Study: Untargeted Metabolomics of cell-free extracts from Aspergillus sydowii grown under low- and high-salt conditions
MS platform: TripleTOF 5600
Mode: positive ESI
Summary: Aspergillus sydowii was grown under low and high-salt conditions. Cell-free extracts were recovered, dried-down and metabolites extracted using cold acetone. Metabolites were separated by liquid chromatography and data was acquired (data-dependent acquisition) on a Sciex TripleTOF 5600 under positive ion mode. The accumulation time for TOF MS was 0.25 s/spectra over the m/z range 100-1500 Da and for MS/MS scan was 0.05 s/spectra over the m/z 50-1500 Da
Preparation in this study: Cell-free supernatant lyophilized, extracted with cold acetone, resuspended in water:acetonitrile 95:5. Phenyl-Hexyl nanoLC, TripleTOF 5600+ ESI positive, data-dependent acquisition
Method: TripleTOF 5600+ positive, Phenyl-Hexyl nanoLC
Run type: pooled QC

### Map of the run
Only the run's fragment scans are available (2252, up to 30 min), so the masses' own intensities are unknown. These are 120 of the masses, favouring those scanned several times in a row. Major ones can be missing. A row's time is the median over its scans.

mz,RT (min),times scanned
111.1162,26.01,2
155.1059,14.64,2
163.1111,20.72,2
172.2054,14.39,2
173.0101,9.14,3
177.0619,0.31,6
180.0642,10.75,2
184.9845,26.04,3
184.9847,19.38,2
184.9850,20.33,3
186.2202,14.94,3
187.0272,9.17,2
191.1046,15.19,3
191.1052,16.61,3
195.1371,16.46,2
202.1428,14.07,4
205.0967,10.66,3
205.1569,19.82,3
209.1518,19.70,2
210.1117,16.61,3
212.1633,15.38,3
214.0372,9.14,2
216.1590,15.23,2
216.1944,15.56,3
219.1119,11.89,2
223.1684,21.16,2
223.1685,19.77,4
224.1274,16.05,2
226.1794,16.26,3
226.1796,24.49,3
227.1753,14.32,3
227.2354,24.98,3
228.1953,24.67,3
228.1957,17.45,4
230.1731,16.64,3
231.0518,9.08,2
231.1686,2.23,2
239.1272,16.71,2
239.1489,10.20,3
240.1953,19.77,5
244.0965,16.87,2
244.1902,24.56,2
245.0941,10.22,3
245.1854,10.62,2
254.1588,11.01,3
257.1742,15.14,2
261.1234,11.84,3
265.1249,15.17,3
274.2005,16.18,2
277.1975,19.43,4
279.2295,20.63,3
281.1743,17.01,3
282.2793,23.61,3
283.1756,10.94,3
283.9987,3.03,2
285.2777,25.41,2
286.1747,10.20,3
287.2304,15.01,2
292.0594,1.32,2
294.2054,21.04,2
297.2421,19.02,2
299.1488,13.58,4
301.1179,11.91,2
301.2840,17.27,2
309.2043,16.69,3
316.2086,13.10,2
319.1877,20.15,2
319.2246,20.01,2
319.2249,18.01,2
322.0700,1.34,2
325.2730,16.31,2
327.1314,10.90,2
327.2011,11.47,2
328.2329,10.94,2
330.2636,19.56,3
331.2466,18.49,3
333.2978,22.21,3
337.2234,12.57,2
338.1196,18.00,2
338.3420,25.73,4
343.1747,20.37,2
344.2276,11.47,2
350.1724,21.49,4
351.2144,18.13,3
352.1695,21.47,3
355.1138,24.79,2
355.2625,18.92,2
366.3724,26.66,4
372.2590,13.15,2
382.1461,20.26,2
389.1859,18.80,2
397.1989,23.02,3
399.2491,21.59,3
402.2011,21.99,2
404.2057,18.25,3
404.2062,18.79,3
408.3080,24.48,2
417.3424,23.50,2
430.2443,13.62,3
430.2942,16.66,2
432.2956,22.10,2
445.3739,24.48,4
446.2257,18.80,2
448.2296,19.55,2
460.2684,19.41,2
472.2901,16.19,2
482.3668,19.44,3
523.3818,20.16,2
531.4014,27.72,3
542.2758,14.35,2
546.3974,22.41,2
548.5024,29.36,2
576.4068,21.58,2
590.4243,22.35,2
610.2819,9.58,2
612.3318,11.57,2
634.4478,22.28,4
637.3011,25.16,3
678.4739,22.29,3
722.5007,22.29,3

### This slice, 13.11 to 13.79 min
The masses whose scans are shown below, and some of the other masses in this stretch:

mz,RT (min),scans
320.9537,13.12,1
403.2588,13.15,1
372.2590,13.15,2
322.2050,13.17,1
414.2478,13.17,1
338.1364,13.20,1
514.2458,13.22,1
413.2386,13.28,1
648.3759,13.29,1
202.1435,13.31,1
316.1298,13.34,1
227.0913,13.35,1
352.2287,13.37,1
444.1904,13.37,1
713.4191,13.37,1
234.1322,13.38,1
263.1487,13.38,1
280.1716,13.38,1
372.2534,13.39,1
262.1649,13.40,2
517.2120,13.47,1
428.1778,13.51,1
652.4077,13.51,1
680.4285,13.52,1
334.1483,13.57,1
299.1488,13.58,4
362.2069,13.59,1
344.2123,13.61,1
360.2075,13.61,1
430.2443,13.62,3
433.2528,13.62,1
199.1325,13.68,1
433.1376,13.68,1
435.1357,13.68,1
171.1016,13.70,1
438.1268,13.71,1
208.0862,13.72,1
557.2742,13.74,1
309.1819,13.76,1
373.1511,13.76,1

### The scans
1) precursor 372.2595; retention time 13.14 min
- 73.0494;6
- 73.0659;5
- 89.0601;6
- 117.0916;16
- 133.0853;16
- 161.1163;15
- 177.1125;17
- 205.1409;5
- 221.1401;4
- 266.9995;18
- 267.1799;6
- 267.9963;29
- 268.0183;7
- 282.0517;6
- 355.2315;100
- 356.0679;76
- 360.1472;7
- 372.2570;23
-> Fragments with one fitting formula: 89.0601 C4H9O2+, 73.0659 C4H9O+. Formula: undetermined. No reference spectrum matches.

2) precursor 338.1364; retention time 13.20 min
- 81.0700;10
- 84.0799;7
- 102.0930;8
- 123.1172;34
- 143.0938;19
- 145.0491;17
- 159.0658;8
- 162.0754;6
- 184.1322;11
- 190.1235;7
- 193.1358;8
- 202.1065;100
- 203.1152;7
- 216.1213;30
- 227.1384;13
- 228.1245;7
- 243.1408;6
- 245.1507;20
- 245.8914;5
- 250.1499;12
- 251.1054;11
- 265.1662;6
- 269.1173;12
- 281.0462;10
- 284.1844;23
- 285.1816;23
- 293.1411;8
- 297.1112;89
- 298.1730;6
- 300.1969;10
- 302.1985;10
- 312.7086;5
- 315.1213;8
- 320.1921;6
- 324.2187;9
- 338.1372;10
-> Fragments with one fitting formula: 123.1172 C9H15+, 84.0799 C5H10N+, 81.0700 C6H9+. Ranked ion formulas (unconfirmed): C20H20NO4+ 0.33. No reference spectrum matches.

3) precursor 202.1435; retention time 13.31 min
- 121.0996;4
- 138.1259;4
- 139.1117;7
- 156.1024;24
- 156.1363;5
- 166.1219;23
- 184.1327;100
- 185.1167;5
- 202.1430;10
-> Ion C10H20NO3+, likely [M+H]+ of C10H19NO3; structure open. Confidence 0.90.
Peaks: 139.1117 C9H15O+ (loss of CH5NO2) | 156.1024 C8H14NO2+ (loss of C2H6O) | 166.1219 C10H16NO+ (loss of 2 H2O) | 184.1327 C10H18NO2+ (loss of H2O) | 185.1167 C10H17O3+ (loss of NH3) | 202.1430 C10H20NO3+ (precursor)
Possible structures for C10H19NO3 [M+H]+ (probability): 4-amino-5-oxodecanoic acid, CCCCCC(=O)C(N)CCC(=O)O (0.24) | 8(S)-Amino-2(R)-methyl-7-oxononanoic acid, CC(N)C(=O)CCCCC(C)C(=O)O (0.04) | other (0.72)

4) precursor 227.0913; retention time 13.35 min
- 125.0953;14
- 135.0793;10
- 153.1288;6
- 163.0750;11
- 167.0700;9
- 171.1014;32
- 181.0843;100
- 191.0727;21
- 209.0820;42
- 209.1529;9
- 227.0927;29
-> Ion C11H15O5+, likely [M+H]+ of C11H14O5; structure open.

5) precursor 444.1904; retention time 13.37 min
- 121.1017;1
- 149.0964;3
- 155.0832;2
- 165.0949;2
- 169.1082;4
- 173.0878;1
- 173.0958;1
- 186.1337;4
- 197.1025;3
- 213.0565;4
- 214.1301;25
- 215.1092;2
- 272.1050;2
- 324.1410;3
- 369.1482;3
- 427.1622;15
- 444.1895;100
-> Ion C18H30N5O6S+, likely [M+H]+ of C18H29N5O6S; structure open. Confidence 0.97. Likely class: Carboxylic acids and derivatives.
Peaks: 121.1017 C9H13+ | 149.0964 C10H13O+ | 165.0949 C7H17O2S+ | 169.1082 C7H13N4O+ | 173.0958 C12H13O+ | 186.1337 C7H16N5O+ | 214.1301 C8H16N5O2+ | 215.1092 C11H19O2S+ | 272.1050 C11H18N3O3S+ | 369.1482 C17H25N2O5S+ (loss of CH5N3O) | 427.1622 C18H27N4O6S+ (loss of NH3) | 444.1895 C18H30N5O6S+ (precursor)

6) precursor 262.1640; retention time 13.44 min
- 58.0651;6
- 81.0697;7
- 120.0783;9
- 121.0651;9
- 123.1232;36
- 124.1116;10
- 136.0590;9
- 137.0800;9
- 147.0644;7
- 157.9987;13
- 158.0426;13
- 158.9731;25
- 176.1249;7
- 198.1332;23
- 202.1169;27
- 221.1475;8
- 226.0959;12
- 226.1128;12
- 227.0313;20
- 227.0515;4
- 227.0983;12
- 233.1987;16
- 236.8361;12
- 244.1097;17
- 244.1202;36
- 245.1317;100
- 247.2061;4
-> Fragments with one fitting formula: 81.0697 C6H9+, 58.0651 C3H8N+. Formula: undetermined. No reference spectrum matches.

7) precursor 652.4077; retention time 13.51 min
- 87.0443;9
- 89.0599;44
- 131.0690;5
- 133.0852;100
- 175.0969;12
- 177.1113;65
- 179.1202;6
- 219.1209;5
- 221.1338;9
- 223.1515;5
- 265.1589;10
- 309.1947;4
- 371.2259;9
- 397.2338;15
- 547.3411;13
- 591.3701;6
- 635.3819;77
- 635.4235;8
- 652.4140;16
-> Likely HO-PEG14-OH, OCCOCCOCCOCCOCCOCCOCCOCCOCCOCCOCCOCCOCCOCCO (C28H58O15, [M+NH4]+). Confidence 0.83. Likely class: Organooxygen compounds.
Peaks: 87.0443 C4H7O2+ | 89.0599 C4H9O2+ | 131.0690 C6H11O3+ | 133.0852 C6H13O3+ | 175.0969 C8H15O4+ | 177.1113 C8H17O4+ | 219.1209 C10H19O5+ | 221.1338 C17H17+ | 265.1589 C19H21O+ | 371.2259 C16H35O9+ | 635.3819 C28H59O15+ (loss of NH3) | 652.4140 C28H62NO15+ (precursor)
Possible structures for C28H58O15 [M+NH4]+ (probability): HO-PEG14-OH, OCCOCCOCCOCCOCCOCCOCCOCCOCCOCCOCCOCCOCCOCCO (0.83) | other (0.17)

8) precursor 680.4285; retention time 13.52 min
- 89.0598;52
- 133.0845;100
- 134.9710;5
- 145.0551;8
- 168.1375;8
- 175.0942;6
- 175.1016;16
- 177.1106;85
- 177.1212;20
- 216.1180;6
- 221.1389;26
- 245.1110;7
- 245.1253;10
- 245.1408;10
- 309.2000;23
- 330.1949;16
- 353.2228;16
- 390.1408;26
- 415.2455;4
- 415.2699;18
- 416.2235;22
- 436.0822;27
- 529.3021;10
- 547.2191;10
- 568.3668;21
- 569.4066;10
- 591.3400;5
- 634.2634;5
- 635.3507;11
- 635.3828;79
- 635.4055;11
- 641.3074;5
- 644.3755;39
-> Precursor loses CH3NO to 635.4055. Fragments with one fitting formula: 89.0598 C4H9O2+. Commonly read as 89.0598 (polyethylene glycol unit), though other structures fit. Formula: undetermined. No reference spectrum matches.

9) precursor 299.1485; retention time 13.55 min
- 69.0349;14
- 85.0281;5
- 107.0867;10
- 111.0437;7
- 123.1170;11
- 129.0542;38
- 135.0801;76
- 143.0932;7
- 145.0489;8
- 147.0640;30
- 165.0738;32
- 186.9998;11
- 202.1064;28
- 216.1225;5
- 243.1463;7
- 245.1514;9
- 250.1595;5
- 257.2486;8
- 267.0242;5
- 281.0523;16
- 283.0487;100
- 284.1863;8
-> Ion formula C15H23O6+; adduct and structure open. A better scan would help confirm this.

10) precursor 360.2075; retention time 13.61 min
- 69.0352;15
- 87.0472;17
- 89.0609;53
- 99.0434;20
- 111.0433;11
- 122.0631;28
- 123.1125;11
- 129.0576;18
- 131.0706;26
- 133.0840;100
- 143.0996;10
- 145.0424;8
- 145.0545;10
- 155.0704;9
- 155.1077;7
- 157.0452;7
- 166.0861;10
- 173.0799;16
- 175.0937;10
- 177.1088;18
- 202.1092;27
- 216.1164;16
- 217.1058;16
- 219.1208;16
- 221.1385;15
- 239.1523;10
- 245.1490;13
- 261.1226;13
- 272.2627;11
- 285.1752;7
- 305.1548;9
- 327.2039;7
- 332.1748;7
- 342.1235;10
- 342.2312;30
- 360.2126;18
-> Fragments with one fitting formula: 155.1077 C9H15O2+, 89.0609 C4H9O2+. Commonly read as 89.0609 (polyethylene glycol unit), though other structures fit. Formula: undetermined. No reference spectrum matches.

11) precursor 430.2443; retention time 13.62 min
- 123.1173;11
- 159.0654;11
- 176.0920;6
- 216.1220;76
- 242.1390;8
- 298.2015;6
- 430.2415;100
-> Likely COC(=O)CCC(=O)OCCN1C(C)(C)CC(OC(=O)CCC(=O)OC)CC1(C)C (C21H35NO8, [M+H]+). Confidence 0.76. Likely class: Carboxylic acids and derivatives.
Peaks: 123.1173 C9H15+ | 159.0654 C7H11O4+ | 176.0920 C7H14NO4+ | 216.1220 C10H18NO4+ | 242.1390 C12H20NO4+ | 298.2015 C16H28NO4+ | 430.2415 C21H36NO8+ (precursor)
Possible structures for C21H35NO8 [M+H]+ (probability): COC(=O)CCC(=O)OCCN1C(C)(C)CC(OC(=O)CCC(=O)OC)CC1(C)C (0.76) | other (0.24)

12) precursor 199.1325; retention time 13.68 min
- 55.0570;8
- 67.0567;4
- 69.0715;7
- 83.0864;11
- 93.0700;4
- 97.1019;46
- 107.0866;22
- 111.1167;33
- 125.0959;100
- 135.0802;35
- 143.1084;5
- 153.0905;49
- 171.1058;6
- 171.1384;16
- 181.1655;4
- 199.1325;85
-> Ion formula C11H19O3+; adduct and structure open. Confidence 1.00.
Peaks: 83.0864 C6H11+ | 93.0700 C7H9+ | 97.1019 C7H13+ | 107.0866 C8H11+ (loss of C3H8O3) | 111.1167 C8H15+ (loss of C3H4O3) | 125.0959 C8H13O+ (loss of C3H6O2) | 135.0802 C9H11O+ | 153.0905 C9H13O2+ (loss of C2H6O) | 171.1384 C10H19O2+ (loss of CO) | 199.1325 C11H19O3+ (precursor)

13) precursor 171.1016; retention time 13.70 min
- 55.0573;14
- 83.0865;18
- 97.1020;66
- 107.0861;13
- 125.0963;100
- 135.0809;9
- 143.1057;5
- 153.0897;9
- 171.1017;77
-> Ion formula C9H15O3+; adduct and structure open. Confidence 0.98.
Peaks: 83.0865 C6H11+ (loss of C3H4O3) | 97.1020 C7H13+ (loss of C2H2O3) | 107.0861 C8H11+ (loss of CH2O2 + H2O) | 125.0963 C8H13O+ (loss of CH2O2) | 135.0809 C9H11O+ (loss of 2 H2O) | 143.1057 C8H15O2+ (loss of CO) | 153.0897 C9H13O2+ (loss of H2O) | 171.1017 C9H15O3+ (precursor)

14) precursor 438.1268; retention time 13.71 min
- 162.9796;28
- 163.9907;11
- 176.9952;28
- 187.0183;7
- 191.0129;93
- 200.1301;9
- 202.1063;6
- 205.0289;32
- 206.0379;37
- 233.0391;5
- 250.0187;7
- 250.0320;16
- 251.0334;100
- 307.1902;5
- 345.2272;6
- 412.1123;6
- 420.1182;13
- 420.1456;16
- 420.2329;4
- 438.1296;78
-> Precursor loses H2O to 420.1182. Ranked ion formulas (unconfirmed): C15H25N3O10P+ 0.17. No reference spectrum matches.

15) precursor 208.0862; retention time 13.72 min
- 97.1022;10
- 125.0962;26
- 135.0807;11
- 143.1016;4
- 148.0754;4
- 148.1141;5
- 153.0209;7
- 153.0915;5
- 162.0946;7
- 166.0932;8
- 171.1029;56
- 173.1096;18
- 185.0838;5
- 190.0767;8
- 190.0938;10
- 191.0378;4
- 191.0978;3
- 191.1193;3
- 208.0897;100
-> Precursor loses H2O to 190.0767. Formula: undetermined. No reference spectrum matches.

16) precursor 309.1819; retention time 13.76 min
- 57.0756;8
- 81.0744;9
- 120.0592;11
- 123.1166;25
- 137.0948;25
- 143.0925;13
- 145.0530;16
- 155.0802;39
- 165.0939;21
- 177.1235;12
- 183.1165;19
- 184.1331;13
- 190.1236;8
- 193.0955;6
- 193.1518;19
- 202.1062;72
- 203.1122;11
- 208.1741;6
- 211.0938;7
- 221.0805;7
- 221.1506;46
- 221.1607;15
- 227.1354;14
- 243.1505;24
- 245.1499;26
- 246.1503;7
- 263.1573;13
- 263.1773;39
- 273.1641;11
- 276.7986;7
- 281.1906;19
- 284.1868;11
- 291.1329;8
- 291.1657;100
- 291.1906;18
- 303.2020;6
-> Precursor loses CH2O2 to 263.1773. Fragments with one fitting formula: 123.1166 C9H15+. Formula: undetermined. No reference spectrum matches.

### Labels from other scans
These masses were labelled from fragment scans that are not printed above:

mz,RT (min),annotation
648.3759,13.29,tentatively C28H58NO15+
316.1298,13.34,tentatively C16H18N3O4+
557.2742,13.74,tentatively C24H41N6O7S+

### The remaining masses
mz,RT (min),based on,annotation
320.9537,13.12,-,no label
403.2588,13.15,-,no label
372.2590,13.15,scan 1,no label
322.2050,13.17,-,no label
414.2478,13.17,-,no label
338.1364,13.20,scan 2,no label
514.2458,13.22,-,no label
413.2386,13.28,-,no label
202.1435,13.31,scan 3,probably C10H19NO3 [M+H]+
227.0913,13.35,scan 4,probably C11H14O5 [M+H]+
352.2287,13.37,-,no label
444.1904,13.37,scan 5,probably C18H29N5O6S [M+H]+
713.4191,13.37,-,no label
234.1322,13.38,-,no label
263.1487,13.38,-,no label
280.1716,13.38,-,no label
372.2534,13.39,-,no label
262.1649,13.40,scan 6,no label
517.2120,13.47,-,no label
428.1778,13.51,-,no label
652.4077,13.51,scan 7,"likely HO-PEG14-OH, C28H58O15 [M+NH4]+, usually a lab contaminant"
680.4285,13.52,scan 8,no label
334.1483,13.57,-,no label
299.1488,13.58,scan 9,probably C15H23O6+
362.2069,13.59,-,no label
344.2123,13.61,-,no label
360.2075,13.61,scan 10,no label
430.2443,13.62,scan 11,"likely COC(=O)CCC(=O)OCCN1C(C)(C)CC(OC(=O)CCC(=O)OC)CC1(C)C, C21H35NO8 [M+H]+, usually a lab contaminant"
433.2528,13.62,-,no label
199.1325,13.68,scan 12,C11H19O3+
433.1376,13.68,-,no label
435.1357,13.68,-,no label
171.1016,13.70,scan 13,C9H15O3+
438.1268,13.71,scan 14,no label
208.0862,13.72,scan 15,no label
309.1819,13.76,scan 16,no label
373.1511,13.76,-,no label